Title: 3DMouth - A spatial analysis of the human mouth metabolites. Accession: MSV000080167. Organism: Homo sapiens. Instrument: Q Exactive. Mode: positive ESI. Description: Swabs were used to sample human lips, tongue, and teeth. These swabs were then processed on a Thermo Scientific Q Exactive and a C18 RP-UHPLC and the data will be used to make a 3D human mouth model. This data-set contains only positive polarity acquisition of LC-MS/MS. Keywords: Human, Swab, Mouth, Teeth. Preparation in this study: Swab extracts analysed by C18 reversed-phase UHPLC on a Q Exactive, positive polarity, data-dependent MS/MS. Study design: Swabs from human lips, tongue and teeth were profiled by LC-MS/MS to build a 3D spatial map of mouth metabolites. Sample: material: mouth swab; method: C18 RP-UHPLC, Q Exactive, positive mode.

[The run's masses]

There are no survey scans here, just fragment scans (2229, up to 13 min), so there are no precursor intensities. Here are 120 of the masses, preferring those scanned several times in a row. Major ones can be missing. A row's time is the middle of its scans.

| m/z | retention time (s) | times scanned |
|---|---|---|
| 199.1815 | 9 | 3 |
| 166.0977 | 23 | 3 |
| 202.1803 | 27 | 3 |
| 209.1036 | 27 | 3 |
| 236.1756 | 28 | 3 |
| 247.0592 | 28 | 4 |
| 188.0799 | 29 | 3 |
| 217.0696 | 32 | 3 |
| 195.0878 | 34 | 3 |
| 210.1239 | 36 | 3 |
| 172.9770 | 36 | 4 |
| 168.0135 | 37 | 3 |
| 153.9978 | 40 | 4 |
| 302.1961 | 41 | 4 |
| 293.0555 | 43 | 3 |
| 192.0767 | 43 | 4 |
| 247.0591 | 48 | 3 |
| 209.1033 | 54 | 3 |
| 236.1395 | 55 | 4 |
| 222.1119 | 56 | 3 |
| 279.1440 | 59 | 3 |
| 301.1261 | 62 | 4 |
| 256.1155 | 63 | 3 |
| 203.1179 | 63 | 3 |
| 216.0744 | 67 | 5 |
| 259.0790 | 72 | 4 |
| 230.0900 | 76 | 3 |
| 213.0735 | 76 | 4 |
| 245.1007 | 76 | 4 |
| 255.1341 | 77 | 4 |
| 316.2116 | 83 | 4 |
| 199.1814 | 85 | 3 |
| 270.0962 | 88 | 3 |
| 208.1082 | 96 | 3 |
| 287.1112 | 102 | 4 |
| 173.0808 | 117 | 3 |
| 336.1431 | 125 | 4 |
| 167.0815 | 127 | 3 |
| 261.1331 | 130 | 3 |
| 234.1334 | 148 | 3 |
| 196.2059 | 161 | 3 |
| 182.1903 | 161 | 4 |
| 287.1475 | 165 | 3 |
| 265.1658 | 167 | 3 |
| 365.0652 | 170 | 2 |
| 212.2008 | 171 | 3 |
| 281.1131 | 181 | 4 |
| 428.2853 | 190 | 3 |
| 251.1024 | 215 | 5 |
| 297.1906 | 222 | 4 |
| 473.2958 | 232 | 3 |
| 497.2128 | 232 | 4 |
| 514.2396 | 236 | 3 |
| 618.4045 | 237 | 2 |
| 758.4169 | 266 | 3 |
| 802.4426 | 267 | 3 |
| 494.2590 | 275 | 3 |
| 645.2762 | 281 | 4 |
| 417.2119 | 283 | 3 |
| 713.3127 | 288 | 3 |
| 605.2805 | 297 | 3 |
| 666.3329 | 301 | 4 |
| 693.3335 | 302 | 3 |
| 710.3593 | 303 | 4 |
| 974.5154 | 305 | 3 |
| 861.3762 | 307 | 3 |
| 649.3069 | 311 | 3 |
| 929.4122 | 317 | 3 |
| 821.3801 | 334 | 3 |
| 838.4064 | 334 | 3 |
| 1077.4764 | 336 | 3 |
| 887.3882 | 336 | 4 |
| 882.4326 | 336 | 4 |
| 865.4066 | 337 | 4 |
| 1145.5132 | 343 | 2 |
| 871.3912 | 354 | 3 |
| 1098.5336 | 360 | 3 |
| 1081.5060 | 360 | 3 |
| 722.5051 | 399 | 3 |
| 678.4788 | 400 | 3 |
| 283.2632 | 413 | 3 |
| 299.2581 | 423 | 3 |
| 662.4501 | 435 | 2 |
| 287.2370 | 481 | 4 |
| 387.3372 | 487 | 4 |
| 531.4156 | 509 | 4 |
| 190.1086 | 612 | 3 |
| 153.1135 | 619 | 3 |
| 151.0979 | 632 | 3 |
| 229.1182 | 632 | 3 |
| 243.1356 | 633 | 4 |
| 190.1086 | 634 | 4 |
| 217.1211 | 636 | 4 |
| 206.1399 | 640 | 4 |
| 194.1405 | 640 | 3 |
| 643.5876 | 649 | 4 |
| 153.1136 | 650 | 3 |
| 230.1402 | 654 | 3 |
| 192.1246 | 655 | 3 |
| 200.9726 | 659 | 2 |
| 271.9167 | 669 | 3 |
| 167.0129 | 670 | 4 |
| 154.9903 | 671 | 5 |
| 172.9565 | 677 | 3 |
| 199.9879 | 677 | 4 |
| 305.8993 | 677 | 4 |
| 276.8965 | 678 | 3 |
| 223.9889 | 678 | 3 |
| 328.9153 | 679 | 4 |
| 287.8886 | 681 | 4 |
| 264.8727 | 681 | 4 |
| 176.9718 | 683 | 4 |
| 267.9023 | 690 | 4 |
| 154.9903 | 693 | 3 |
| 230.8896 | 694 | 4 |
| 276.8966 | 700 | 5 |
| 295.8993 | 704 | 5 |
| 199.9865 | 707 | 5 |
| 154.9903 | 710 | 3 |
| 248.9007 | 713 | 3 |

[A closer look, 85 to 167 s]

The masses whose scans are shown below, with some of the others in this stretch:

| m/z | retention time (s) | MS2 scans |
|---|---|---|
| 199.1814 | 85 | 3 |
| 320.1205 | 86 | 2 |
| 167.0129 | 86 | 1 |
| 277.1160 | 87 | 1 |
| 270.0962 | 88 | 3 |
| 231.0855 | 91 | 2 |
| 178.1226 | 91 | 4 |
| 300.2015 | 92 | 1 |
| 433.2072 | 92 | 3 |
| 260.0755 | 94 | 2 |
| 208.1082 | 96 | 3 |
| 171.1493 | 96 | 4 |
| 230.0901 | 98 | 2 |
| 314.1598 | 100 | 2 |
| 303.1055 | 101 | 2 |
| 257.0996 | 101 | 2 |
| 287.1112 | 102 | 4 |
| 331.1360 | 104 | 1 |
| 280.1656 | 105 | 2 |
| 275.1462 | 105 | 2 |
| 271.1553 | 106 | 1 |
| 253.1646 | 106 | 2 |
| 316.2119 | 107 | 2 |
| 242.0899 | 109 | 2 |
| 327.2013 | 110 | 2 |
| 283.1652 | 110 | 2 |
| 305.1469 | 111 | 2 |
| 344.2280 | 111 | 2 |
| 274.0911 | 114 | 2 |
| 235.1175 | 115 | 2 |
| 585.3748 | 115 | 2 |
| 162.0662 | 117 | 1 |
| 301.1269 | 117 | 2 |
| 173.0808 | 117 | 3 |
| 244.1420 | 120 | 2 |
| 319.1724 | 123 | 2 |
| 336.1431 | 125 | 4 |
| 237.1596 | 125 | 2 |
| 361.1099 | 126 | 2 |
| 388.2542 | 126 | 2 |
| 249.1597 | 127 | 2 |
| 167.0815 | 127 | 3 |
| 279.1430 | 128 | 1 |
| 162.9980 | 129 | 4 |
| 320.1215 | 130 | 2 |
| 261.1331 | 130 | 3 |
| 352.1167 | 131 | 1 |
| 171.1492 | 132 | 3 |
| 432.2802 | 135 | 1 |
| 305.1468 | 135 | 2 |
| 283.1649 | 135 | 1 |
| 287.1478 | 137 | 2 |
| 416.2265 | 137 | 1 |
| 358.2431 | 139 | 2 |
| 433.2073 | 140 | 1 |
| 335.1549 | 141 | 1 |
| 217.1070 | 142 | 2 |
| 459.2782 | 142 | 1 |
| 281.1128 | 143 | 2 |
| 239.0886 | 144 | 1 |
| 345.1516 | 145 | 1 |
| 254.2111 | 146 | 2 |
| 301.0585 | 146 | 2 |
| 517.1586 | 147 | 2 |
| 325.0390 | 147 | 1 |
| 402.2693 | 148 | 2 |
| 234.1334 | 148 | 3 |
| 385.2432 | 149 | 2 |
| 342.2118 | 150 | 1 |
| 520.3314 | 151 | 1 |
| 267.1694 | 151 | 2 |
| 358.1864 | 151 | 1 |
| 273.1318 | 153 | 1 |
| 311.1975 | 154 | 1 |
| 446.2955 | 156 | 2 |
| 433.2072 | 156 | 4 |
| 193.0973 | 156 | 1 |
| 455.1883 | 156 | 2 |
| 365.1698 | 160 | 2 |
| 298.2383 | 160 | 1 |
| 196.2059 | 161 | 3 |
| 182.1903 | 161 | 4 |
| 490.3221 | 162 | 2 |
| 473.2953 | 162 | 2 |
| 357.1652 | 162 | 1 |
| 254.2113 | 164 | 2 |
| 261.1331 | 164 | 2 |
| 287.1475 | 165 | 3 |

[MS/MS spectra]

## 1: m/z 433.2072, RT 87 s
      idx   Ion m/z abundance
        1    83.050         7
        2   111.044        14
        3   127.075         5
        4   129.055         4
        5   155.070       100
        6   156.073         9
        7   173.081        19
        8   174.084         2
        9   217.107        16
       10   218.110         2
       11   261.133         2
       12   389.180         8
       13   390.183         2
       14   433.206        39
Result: Tentatively 1,4,7,14,17,20-hexaoxacyclohexacosane-8,13,21,26-tetrone, O=C1CCCCC(=O)OCCOCCOC(=O)CCCCC(=O)OCCOCCO1 (C20H32O10, [M+H]+). (p = 0.67).
Peak assignments: 433.206: C20H33O10+ precursor; 389.180: C18H29O9+ (C2H4O lost); 217.107: C10H17O5+; 173.081: C8H13O4+; 129.055: C6H9O3+; 127.075: C7H11O2+; 111.044: C6H7O2+; 83.050: C5H7O+
Ranked candidates for C20H32O10 [M+H]+: 1,4,7,14,17,20-hexaoxacyclohexacosane-8,13,21,26-tetrone, O=C1CCCCC(=O)OCCOCCOC(=O)CCCCC(=O)OCCOCCO1 (0.67); not listed (0.33)

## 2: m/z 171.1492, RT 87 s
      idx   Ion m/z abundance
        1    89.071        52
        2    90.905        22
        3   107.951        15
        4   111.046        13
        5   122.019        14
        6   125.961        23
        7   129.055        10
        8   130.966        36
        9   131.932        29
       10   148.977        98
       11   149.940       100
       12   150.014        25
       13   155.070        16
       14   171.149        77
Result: Tentative composition C9H19N2O+. The call may need more than this one scan. Some main peaks are unassigned, so the spectrum may be mixed.

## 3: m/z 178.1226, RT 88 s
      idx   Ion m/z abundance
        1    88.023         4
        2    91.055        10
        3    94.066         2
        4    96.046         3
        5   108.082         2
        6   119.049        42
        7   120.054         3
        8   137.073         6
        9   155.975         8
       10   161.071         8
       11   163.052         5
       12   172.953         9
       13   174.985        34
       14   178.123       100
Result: The ion is C11H16NO+.

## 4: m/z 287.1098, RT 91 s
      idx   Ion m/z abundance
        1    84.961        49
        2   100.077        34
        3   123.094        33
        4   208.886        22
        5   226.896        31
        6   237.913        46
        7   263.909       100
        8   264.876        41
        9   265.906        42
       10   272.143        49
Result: Likely inorganic or metal-containing ion. This scan alone may not settle the call. (p = 0.78)

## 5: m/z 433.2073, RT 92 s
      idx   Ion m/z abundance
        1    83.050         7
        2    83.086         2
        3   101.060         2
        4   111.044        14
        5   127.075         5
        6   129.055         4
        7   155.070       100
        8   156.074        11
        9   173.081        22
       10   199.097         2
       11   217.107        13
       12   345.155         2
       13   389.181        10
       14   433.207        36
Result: Tentatively 1,4,7,14,17,20-hexaoxacyclohexacosane-8,13,21,26-tetrone, O=C1CCCCC(=O)OCCOCCOC(=O)CCCCC(=O)OCCOCCO1 (C20H32O10, [M+H]+). (p = 0.67). Class: Carboxylic acids and derivatives.
Peak assignments: 433.207: C20H33O10+ precursor; 389.181: C18H29O9+ (C2H4O lost); 217.107: C10H17O5+; 173.081: C8H13O4+; 129.055: C6H9O3+; 127.075: C7H11O2+; 111.044: C6H7O2+; 83.050: C5H7O+
Ranked candidates for C20H32O10 [M+H]+: 1,4,7,14,17,20-hexaoxacyclohexacosane-8,13,21,26-tetrone, O=C1CCCCC(=O)OCCOCCOC(=O)CCCCC(=O)OCCOCCO1 (0.67); not listed (0.33)

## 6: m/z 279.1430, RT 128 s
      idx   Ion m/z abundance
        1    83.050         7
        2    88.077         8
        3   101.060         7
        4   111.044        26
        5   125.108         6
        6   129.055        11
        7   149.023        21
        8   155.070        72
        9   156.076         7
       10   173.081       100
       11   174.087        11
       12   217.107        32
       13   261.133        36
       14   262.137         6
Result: [M+H]+ of C12H22O7; a weak lead is O=C(CCCCC(=O)OCCOCCO)OCCO or something close to it. (p = 0.52). Class: Fatty Acyls.
Peak assignments: 261.133: C12H21O6+ (H2O lost); 217.107: C10H17O5+ (C2H6O2 lost); 173.081: C8H13O4+; 149.023: C8H5O3+; 129.055: C6H9O3+; 111.044: C6H7O2+; 101.060: C5H9O2+; 83.050: C5H7O+
Ranked candidates for C12H22O7 [M+H]+: O=C(CCCCC(=O)OCCOCCO)OCCO (0.27); 6-[2-[2-(2-hydroxyethoxy)ethoxy]ethoxy]-6-oxohexanoic acid, O=C(O)CCCCC(=O)OCCOCCOCCO (0.03); not listed (0.70)

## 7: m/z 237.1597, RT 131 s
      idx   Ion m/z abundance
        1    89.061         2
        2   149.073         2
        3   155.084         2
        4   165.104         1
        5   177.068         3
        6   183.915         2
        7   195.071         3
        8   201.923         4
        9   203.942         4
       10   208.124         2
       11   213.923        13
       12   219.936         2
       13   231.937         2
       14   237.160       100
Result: Tentative composition C13H21N2O2+.

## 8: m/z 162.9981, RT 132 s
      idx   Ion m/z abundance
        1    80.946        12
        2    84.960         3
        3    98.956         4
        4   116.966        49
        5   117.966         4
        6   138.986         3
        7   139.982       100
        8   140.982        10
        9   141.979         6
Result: Likely inorganic or metal-containing ion. (p = 0.80)

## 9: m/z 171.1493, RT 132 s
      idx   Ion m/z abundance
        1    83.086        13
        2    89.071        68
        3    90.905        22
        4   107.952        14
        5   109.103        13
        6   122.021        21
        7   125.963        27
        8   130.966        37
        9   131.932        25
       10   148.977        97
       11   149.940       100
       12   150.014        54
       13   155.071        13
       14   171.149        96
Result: Tentative composition C9H19N2O+. The call may need more than this one scan. Some main peaks are unassigned, so the spectrum may be mixed.

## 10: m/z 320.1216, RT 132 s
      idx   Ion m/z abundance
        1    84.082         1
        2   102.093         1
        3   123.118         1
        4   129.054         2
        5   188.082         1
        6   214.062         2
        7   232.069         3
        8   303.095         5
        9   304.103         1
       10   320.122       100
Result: C13H19N3NaO5+; most likely C13H19N3O5 as [M+Na]+. No structure assigned. (p = 0.90).
Peak assignments: 320.122: C13H19N3NaO5+ precursor; 303.095: C13H16N2NaO5+ (NH3 lost); 232.069: C9H11N3NaO3+ (C4H8O2 lost); 214.062: C11H8N3O2+; 123.118: C9H15+; 102.093: C5H12NO+; 84.082: C5H10N+

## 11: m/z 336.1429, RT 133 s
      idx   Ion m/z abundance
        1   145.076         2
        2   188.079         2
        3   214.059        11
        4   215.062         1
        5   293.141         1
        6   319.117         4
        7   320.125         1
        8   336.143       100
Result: C16H19N5NaO2+; most likely C16H19N5O2 as [M+Na]+. No structure assigned. (p = 0.82).
Peak assignments: 336.143: C16H19N5NaO2+ precursor; 319.117: C16H16N4NaO2+ (NH3 lost); 293.141: C15H18N4NaO+ (HNCO lost); 214.059: C9H9N3NaO2+; 188.079: C8H11N3NaO+

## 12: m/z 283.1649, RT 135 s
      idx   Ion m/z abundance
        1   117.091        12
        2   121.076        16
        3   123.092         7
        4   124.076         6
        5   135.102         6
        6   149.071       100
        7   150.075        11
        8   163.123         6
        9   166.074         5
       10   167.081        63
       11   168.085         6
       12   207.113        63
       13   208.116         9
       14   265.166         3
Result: C14H23N2O4+; most likely C14H22N2O4 as [M+H]+. No structure assigned. (p = 0.99).
Peak assignments: 207.113: C11H15N2O2+ (C3H8O2 lost); 167.081: C8H11N2O2+; 163.123: C10H15N2+; 149.071: C8H9N2O+; 135.102: C6H15O3+; 124.076: C7H10NO+; 123.092: C7H11N2+; 121.076: C7H9N2+; 117.091: C6H13O2+

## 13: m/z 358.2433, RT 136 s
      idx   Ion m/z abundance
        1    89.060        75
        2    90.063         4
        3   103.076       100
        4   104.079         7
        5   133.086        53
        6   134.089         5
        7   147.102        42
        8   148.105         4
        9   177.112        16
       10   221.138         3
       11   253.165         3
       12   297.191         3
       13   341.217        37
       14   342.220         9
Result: [M+NH4]+ of C15H32O8, probably COCCOCCOCCOCCOCCOCCOCCO. (p = 0.76).
Peak assignments: 341.217: C15H33O8+ (NH3 lost); 177.112: C8H17O4+; 147.102: C7H15O3+ (*CCOCCOCCOC); 133.086: C6H13O3+; 103.076: C5H11O2+ (*CCOCCOC); 89.060: C4H9O2+
Ranked candidates for C15H32O8 [M+NH4]+: COCCOCCOCCOCCOCCOCCOCCO (0.76); not listed (0.24)

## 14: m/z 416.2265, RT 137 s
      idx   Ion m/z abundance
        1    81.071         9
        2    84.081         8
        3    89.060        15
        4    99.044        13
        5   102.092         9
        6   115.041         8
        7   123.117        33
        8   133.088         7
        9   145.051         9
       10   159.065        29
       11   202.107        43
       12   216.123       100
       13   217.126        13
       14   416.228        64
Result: C20H34NO8+; most likely C20H33NO8 as [M+H]+. No structure assigned. (p = 0.96).
Peak assignments: 416.228: C20H34NO8+ precursor; 216.123: C10H18NO4+; 202.107: C9H16NO4+; 159.065: C7H11O4+; 145.051: C6H9O4+; 133.088: C6H13O3+; 123.117: C9H15+; 115.041: C5H7O3+; 102.092: C5H12NO+; 99.044: C5H7O2+; 89.060: C4H9O2+; 84.081: C5H10N+; 81.071: C6H9+

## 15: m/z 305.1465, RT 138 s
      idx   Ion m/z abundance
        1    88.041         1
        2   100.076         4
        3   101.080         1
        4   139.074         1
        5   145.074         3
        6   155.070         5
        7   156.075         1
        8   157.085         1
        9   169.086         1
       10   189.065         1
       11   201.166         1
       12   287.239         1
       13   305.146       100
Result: Appears at about the same time as scan 12, and together they fit one molecule, C14H22N2O4, as [M+H]+ there and [M+Na]+ here. So this ion is probably C14H22N2NaO4+.
Peak assignments: 305.146: C14H22N2NaO4+ precursor; 189.065: C8H10N2NaO2+; 145.074: C7H10N2Na+; 139.074: C6H12NaO2+; 100.076: C5H10NO+; 88.041: C3H6NO2+

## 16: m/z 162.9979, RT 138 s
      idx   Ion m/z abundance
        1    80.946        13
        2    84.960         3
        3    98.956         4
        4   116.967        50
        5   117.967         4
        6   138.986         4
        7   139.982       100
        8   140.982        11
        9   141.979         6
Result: Likely inorganic or metal-containing ion. (p = 0.80)

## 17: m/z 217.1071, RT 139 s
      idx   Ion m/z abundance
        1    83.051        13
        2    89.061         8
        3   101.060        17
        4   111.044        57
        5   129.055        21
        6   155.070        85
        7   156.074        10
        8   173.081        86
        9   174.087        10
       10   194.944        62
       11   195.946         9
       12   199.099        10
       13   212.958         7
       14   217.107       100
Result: [M+H]+ of C10H16O5; a weak lead is Lactone G (AA-DEG), O=C1CCCCC(=O)OCCOCCO1 or something close to it. (p = 0.59).
Peak assignments: 217.107: C10H17O5+ precursor; 173.081: C8H13O4+ (C2H4O lost); 129.055: C6H9O3+ (C4H8O2 lost); 111.044: C6H7O2+; 101.060: C5H9O2+; 89.061: C4H9O2+; 83.051: C5H7O+
Ranked candidates for C10H16O5 [M+H]+: Lactone G (AA-DEG), O=C1CCCCC(=O)OCCOCCO1 (0.45); not listed (0.55)

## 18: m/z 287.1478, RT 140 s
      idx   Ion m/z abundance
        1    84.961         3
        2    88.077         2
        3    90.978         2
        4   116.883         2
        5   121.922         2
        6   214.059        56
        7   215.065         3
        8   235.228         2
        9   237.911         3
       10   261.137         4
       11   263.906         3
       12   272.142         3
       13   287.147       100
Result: Tentative composition C13H20N4NaO2+. This ion alone may not settle the call. (p = 0.78).
Peak assignments: 287.147: C13H20N4NaO2+ precursor; 214.059: C9H9N3NaO2+ (C4H11N lost); 90.978: C3NaO2+

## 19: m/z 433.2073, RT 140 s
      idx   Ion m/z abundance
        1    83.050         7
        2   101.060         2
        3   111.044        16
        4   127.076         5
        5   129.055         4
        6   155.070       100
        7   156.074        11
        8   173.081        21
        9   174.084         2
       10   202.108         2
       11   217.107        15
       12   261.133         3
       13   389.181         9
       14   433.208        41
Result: Tentatively 1,4,7,14,17,20-hexaoxacyclohexacosane-8,13,21,26-tetrone, O=C1CCCCC(=O)OCCOCCOC(=O)CCCCC(=O)OCCOCCO1 (C20H32O10, [M+H]+). (p = 0.67).
Peak assignments: 433.208: C20H33O10+ precursor; 389.181: C18H29O9+ (C2H4O lost); 217.107: C10H17O5+; 173.081: C8H13O4+; 127.076: C7H11O2+; 111.044: C6H7O2+; 83.050: C5H7O+
Ranked candidates for C20H32O10 [M+H]+: 1,4,7,14,17,20-hexaoxacyclohexacosane-8,13,21,26-tetrone, O=C1CCCCC(=O)OCCOCCOC(=O)CCCCC(=O)OCCOCCO1 (0.67); not listed (0.33)

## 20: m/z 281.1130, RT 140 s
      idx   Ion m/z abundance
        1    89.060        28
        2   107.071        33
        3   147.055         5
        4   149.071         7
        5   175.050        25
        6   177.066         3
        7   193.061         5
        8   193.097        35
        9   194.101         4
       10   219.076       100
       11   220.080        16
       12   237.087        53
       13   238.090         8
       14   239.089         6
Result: Tentative composition C13H17N2O5+. This ion alone may not settle the call. (p = 0.60).
Peak assignments: 237.087: C11H13N2O4+ (C2H4O lost); 219.076: C11H11N2O3+ (C2H6O2 lost); 193.097: C10H13N2O2+ (C3H4O3 lost); 193.061: C9H9N2O3+ (C4H8O2 lost); 175.050: C9H7N2O2+; 149.071: C8H9N2O+; 147.055: C8H7N2O+; 107.071: C4H11O3+; 89.060: C4H9O2+

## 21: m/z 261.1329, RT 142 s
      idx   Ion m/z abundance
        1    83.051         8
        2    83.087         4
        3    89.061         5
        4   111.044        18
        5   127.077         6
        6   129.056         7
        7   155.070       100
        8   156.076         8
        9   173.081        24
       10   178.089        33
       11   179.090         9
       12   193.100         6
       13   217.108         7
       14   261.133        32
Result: This mass peaks at the same time as that of scan 6, and the two masses fit one molecule, C12H22O7, as [M+H]+ there and [M+H-H2O]+ here. Going by this scan only: Likely magnesium adduct ion: MgC12H19N3O2+. (p = 0.65)

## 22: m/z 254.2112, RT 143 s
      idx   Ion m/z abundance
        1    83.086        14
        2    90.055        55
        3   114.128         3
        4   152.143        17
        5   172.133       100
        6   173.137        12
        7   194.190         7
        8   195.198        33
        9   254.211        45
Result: Tentative composition C15H28NO2+. (p = 0.55).
Peak assignments: 254.211: C15H28NO2+ precursor; 194.190: C13H24N+ (C2H4O2 lost); 172.133: C9H18NO2+ (C6H10 lost); 152.143: C10H18N+; 90.055: C3H8NO2+; 83.086: C6H11+

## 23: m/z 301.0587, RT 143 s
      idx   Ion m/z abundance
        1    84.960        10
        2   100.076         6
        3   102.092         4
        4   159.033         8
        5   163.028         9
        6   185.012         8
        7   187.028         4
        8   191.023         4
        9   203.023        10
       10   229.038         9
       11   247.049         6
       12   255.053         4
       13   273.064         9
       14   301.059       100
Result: Likely metal adduct ion. (p = 0.79)

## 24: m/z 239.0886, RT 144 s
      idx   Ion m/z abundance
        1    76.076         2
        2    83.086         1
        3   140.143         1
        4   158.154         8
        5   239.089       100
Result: The ion is C10H16NaO5+. This ion alone may not settle the call.

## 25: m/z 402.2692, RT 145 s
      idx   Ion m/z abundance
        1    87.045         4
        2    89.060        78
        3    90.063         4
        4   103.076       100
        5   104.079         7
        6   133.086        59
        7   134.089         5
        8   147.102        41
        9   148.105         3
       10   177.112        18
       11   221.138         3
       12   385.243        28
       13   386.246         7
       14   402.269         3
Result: [M+NH4]+ of C17H36O9, probably COCCOCCOCCOCCOCCOCCOCCOCCO. (p = 0.77). Class: Organooxygen compounds.
Peak assignments: 402.269: C17H40NO9+ precursor; 385.243: C17H37O9+ (NH3 lost); 177.112: C8H17O4+; 147.102: C7H15O3+ (*CCOCCOCCOC); 133.086: C6H13O3+; 103.076: C5H11O2+ (*CCOCCOC); 89.060: C4H9O2+
Ranked candidates for C17H36O9 [M+NH4]+: COCCOCCOCCOCCOCCOCCOCCOCCO (0.77); not listed (0.23)

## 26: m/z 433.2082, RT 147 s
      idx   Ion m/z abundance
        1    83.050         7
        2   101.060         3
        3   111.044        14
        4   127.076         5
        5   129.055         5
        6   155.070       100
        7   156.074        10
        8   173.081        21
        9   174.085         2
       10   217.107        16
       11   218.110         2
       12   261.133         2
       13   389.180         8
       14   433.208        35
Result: Tentatively 1,4,7,14,17,20-hexaoxacyclohexacosane-8,13,21,26-tetrone, O=C1CCCCC(=O)OCCOCCOC(=O)CCCCC(=O)OCCOCCO1 (C20H32O10, [M+H]+). (p = 0.67).
Peak assignments: 433.208: C20H33O10+ precursor; 389.180: C18H29O9+ (C2H4O lost); 217.107: C10H17O5+; 173.081: C8H13O4+; 129.055: C6H9O3+; 127.076: C7H11O2+; 111.044: C6H7O2+; 83.050: C5H7O+
Ranked candidates for C20H32O10 [M+H]+: 1,4,7,14,17,20-hexaoxacyclohexacosane-8,13,21,26-tetrone, O=C1CCCCC(=O)OCCOCCOC(=O)CCCCC(=O)OCCOCCO1 (0.67); not listed (0.33)

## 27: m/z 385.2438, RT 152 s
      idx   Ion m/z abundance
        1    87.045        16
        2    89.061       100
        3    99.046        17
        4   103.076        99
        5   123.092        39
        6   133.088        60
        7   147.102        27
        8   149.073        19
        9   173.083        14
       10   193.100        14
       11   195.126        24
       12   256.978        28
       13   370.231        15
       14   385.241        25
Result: [M+H]+ of C17H36O9; a weak lead is COCCOCCOCCOCCOCCOCCOCCOCCO or something close to it. (p = 0.51).
Peak assignments: 385.241: C17H37O9+ precursor; 193.100: C15H13+; 147.102: C7H15O3+; 133.088: C6H13O3+; 103.076: C5H11O2+; 99.046: C5H7O2+; 89.061: C4H9O2+; 87.045: C4H7O2+
Ranked candidates for C17H36O9 [M+H]+: COCCOCCOCCOCCOCCOCCOCCOCCO (0.35); not listed (0.65)

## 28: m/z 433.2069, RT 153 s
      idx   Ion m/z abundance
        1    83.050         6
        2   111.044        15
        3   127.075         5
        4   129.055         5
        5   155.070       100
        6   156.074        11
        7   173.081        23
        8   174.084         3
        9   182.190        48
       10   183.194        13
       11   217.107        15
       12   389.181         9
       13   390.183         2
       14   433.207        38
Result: Tentatively 1,4,7,14,17,20-hexaoxacyclohexacosane-8,13,21,26-tetrone, O=C1CCCCC(=O)OCCOCCOC(=O)CCCCC(=O)OCCOCCO1 (C20H32O10, [M+H]+). (p = 0.65). Class: Carboxylic acids and derivatives.
Peak assignments: 433.207: C20H33O10+ precursor; 389.181: C18H29O9+ (C2H4O lost); 217.107: C10H17O5+; 173.081: C8H13O4+; 129.055: C6H9O3+; 127.075: C7H11O2+; 111.044: C6H7O2+; 83.050: C5H7O+
Ranked candidates for C20H32O10 [M+H]+: 1,4,7,14,17,20-hexaoxacyclohexacosane-8,13,21,26-tetrone, O=C1CCCCC(=O)OCCOCCOC(=O)CCCCC(=O)OCCOCCO1 (0.65); not listed (0.35)

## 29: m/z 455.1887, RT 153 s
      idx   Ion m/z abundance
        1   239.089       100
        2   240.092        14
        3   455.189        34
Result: Tentative composition C20H32NaO10+. This ion alone may not settle the call. (p = 0.81)

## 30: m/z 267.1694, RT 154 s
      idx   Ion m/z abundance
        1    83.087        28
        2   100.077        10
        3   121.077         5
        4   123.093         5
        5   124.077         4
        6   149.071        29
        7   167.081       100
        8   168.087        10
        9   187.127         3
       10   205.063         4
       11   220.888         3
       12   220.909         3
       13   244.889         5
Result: Tentative composition C14H23N2O3+. (p = 0.86).
Peak assignments: 167.081: C8H11N2O2+; 149.071: C8H9N2O+; 123.093: C7H11N2+; 121.077: C7H9N2+; 100.077: C5H10NO+; 83.087: C6H11+

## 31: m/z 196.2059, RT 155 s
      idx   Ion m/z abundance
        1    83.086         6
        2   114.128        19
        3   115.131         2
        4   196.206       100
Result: [M+H]+ of C13H25N, probably N,N-Dicyclohexylmethylamine, CN(C1CCCCC1)C1CCCCC1. (p = 0.88).
Peak assignments: 196.206: C13H26N+ precursor; 114.128: C7H16N+ (*N(C)C1CCCCC1); 83.086: C6H11+ (*C1CCCCC1)
Ranked candidates for C13H25N [M+H]+: N,N-Dicyclohexylmethylamine, CN(C1CCCCC1)C1CCCCC1 (0.88); N-hept-6-enylcyclohexanamine, C=CCCCCCNC1CCCCC1 (0.05); not listed (0.07)

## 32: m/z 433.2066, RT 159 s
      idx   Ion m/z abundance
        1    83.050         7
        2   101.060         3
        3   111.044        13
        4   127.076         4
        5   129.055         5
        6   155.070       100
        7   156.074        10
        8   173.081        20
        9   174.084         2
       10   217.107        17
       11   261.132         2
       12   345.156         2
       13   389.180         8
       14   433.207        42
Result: Tentatively 1,4,7,14,17,20-hexaoxacyclohexacosane-8,13,21,26-tetrone, O=C1CCCCC(=O)OCCOCCOC(=O)CCCCC(=O)OCCOCCO1 (C20H32O10, [M+H]+). (p = 0.67). Class: Carboxylic acids and derivatives.
Peak assignments: 433.207: C20H33O10+ precursor; 389.180: C18H29O9+ (C2H4O lost); 217.107: C10H17O5+; 173.081: C8H13O4+; 129.055: C6H9O3+; 127.076: C7H11O2+; 111.044: C6H7O2+; 83.050: C5H7O+
Ranked candidates for C20H32O10 [M+H]+: 1,4,7,14,17,20-hexaoxacyclohexacosane-8,13,21,26-tetrone, O=C1CCCCC(=O)OCCOCCOC(=O)CCCCC(=O)OCCOCCO1 (0.67); not listed (0.33)

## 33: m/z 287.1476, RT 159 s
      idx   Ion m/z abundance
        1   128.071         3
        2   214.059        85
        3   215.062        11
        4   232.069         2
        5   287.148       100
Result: Tentative composition C13H20N4NaO2+. This ion alone may not settle the call. (p = 0.74).
Peak assignments: 287.148: C13H20N4NaO2+ precursor; 214.059: C9H9N3NaO2+ (C4H11N lost)

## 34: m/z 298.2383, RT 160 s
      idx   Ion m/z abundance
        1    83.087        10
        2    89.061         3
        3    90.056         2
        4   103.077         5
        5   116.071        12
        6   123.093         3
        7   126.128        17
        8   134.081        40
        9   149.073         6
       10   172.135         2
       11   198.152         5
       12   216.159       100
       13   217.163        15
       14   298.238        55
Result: The ion is C17H32NO3+. (p = 0.97).
Peak assignments: 298.238: C17H32NO3+ precursor; 216.159: C11H22NO3+ (C6H10 lost); 134.081: C5H12NO3+; 126.128: C8H16N+; 116.071: C5H10NO2+; 103.077: C5H11O2+; 83.087: C6H11+

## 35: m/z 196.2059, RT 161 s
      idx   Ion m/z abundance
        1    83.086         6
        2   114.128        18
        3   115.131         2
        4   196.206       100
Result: [M+H]+ of C13H25N, probably N,N-Dicyclohexylmethylamine, CN(C1CCCCC1)C1CCCCC1. (p = 0.88). Class: Organonitrogen compounds.
Peak assignments: 196.206: C13H26N+ precursor; 114.128: C7H16N+ (*N(C)C1CCCCC1); 83.086: C6H11+ (*C1CCCCC1)
Ranked candidates for C13H25N [M+H]+: N,N-Dicyclohexylmethylamine, CN(C1CCCCC1)C1CCCCC1 (0.88); N-hept-6-enylcyclohexanamine, C=CCCCCCNC1CCCCC1 (0.05); not listed (0.07)

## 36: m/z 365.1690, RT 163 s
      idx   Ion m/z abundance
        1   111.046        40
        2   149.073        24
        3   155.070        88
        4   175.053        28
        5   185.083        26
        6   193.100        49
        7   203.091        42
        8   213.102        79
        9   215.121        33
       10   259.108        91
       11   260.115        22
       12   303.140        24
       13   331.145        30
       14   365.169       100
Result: Tentative composition C18H25N2O6+. This scan alone may not settle the call. (p = 0.87).
Peak assignments: 365.169: C18H25N2O6+ precursor; 260.115: C11H18NO6+; 259.108: C14H15N2O3+; 215.121: C13H15N2O+; 213.102: C13H13N2O+; 203.091: C9H15O5+; 193.100: C15H13+; 175.053: C9H7N2O2+; 149.073: C8H9N2O+; 111.046: C6H7O2+

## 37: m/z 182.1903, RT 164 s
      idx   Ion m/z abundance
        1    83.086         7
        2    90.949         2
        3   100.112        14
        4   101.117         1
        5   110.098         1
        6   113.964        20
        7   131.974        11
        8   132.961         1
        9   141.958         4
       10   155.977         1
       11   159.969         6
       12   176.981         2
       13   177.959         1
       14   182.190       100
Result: The ion is C12H24N+.

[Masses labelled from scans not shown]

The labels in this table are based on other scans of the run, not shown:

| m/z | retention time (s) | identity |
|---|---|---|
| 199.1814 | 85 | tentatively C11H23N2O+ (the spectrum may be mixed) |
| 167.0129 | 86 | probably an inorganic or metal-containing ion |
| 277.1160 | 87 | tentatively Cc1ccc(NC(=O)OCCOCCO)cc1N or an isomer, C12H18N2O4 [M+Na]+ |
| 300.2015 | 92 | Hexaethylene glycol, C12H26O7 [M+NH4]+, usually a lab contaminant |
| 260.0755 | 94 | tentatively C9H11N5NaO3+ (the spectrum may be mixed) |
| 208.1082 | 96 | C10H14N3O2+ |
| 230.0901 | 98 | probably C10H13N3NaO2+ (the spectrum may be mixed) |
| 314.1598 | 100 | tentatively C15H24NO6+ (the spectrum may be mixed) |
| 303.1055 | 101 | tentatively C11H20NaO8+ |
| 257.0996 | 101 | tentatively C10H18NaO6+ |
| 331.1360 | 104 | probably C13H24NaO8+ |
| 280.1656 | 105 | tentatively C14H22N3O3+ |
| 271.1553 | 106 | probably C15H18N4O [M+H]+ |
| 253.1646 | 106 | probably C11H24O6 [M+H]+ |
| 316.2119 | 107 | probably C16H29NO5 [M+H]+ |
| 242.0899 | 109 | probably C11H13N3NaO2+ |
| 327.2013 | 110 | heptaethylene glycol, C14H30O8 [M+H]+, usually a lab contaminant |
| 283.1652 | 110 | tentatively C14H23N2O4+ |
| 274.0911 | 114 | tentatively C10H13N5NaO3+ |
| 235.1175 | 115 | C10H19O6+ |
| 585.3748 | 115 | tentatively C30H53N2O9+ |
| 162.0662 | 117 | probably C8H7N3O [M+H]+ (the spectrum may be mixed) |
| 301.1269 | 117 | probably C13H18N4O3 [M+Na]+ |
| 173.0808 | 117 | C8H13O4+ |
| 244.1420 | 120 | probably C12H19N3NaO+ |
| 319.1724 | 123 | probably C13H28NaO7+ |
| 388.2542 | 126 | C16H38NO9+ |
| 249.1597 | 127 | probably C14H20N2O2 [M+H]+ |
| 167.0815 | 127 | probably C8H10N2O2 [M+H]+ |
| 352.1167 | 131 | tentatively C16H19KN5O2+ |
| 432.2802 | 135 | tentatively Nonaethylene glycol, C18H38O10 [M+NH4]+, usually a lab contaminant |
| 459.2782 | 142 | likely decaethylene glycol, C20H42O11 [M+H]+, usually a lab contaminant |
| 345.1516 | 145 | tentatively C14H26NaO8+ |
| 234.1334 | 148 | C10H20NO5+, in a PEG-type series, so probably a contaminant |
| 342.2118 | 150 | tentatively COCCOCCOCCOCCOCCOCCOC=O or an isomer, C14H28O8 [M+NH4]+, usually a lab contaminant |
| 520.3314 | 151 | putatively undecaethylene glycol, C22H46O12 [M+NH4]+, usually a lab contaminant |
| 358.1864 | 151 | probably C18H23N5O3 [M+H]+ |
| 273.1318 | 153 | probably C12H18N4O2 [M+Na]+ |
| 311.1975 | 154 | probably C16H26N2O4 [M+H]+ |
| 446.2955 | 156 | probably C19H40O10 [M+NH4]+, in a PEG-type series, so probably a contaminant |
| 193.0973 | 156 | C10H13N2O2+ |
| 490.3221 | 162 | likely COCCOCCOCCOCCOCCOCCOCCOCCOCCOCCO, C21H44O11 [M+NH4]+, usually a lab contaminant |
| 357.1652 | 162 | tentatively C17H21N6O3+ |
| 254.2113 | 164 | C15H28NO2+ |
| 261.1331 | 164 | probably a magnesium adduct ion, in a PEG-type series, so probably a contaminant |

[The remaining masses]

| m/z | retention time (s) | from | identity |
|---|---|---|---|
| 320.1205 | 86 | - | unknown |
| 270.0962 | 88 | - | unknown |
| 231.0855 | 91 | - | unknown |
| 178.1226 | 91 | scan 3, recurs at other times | probably C11H16NO+ (perhaps background, or a peak's tail) |
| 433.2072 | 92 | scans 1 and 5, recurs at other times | tentatively 1,4,7,14,17,20-hexaoxacyclohexacosane-8,13,21,26-tetrone, C20H32O10 [M+H]+, usually a lab contaminant (perhaps background, or a peak's tail) |
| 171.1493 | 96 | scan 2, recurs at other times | tentatively C9H19N2O+ (the spectrum may be mixed) (perhaps background, or a peak's tail) |
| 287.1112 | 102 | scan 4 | probably an inorganic or metal-containing ion |
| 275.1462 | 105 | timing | probably [M+Na]+ of the molecule that gives 253.1646 (C11H24O6) |
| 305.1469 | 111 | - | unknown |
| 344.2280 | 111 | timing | probably [M+NH4]+ of the molecule that gives 327.2013 (heptaethylene glycol), usually a lab contaminant |
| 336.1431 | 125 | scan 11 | probably C16H19N5O2 [M+Na]+ |
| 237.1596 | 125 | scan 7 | tentatively C13H21N2O2+ |
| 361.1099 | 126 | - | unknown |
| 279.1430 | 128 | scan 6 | tentatively O=C(CCCCC(=O)OCCOCCO)OCCO or an isomer, C12H22O7 [M+H]+, usually a lab contaminant |
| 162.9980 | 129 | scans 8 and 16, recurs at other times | probably an inorganic or metal-containing ion (perhaps background, or a peak's tail) |
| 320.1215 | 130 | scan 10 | probably C13H19N3O5 [M+Na]+ |
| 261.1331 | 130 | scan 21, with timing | probably [M+H-H2O]+ of the molecule that gives 279.1430 (tentatively O=C(CCCCC(=O)OCCOCCO)OCCO or an isomer), usually a lab contaminant |
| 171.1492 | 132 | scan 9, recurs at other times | tentatively C9H19N2O+ (the spectrum may be mixed) (perhaps background, or a peak's tail) |
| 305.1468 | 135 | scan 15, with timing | probably [M+Na]+ of the molecule that gives 283.1649 (C14H22N2O4) |
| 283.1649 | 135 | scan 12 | probably C14H22N2O4 [M+H]+ |
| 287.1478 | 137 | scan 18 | tentatively C13H20N4NaO2+ |
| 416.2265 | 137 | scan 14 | probably C20H33NO8 [M+H]+ |
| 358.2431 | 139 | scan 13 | likely COCCOCCOCCOCCOCCOCCOCCO, C15H32O8 [M+NH4]+, usually a lab contaminant |
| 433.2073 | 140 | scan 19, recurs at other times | tentatively 1,4,7,14,17,20-hexaoxacyclohexacosane-8,13,21,26-tetrone, C20H32O10 [M+H]+, usually a lab contaminant (perhaps background, or a peak's tail) |
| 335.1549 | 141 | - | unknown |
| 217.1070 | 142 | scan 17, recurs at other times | tentatively Lactone G (AA-DEG) or an isomer, C10H16O5 [M+H]+, usually a lab contaminant (perhaps background, or a peak's tail) |
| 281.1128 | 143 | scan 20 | tentatively C13H17N2O5+ |
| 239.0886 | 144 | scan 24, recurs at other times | probably C10H16NaO5+ (perhaps background, or a peak's tail) |
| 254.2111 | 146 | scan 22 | tentatively C15H28NO2+ |
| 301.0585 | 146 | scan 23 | probably a metal adduct ion |
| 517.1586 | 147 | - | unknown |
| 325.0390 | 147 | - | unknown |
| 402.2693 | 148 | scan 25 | likely COCCOCCOCCOCCOCCOCCOCCOCCO, C17H36O9 [M+NH4]+, usually a lab contaminant |
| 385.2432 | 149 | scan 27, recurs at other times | tentatively COCCOCCOCCOCCOCCOCCOCCOCCO or an isomer, C17H36O9 [M+H]+, usually a lab contaminant (perhaps background, or a peak's tail) |
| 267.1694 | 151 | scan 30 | tentatively C14H23N2O3+ |
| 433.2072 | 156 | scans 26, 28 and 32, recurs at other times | tentatively 1,4,7,14,17,20-hexaoxacyclohexacosane-8,13,21,26-tetrone, C20H32O10 [M+H]+, usually a lab contaminant (perhaps background, or a peak's tail) |
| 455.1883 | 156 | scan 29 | tentatively C20H32NaO10+ |
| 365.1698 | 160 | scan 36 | tentatively C18H25N2O6+ |
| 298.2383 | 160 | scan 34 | C17H32NO3+ |
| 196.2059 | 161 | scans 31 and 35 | likely N,N-Dicyclohexylmethylamine, C13H25N [M+H]+, usually a lab contaminant |
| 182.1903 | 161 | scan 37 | probably C12H24N+ |
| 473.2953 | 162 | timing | probably [M+H]+ of the molecule that gives 490.3221 (likely COCCOCCOCCOCCOCCOCCOCCOCCOCCOCCO), usually a lab contaminant |
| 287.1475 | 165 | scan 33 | tentatively C13H20N4NaO2+ |

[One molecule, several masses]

- At 106 s, 2 masses probably come from one molecule, C11H24O6: 253.1646 [M+H]+ and 275.1462 [M+Na]+.
- At 110 s, 2 masses probably come from one molecule, heptaethylene glycol (C14H30O8), usually a lab contaminant: 327.2013 [M+H]+ and 344.2280 [M+NH4]+.
- At 128 s, 2 masses probably come from one molecule, tentatively O=C(CCCCC(=O)OCCOCCO)OCCO or an isomer (C12H22O7), usually a lab contaminant: 279.1430 [M+H]+ and 261.1331 [M+H-H2O]+.
- At 135 s, 2 masses probably come from one molecule, C14H22N2O4: 283.1649 [M+H]+ and 305.1468 [M+Na]+.
- At 162 s, 2 masses probably come from one molecule, likely COCCOCCOCCOCCOCCOCCOCCOCCOCCOCCO (C21H44O11), usually a lab contaminant: 490.3221 [M+NH4]+ and 473.2953 [M+H]+.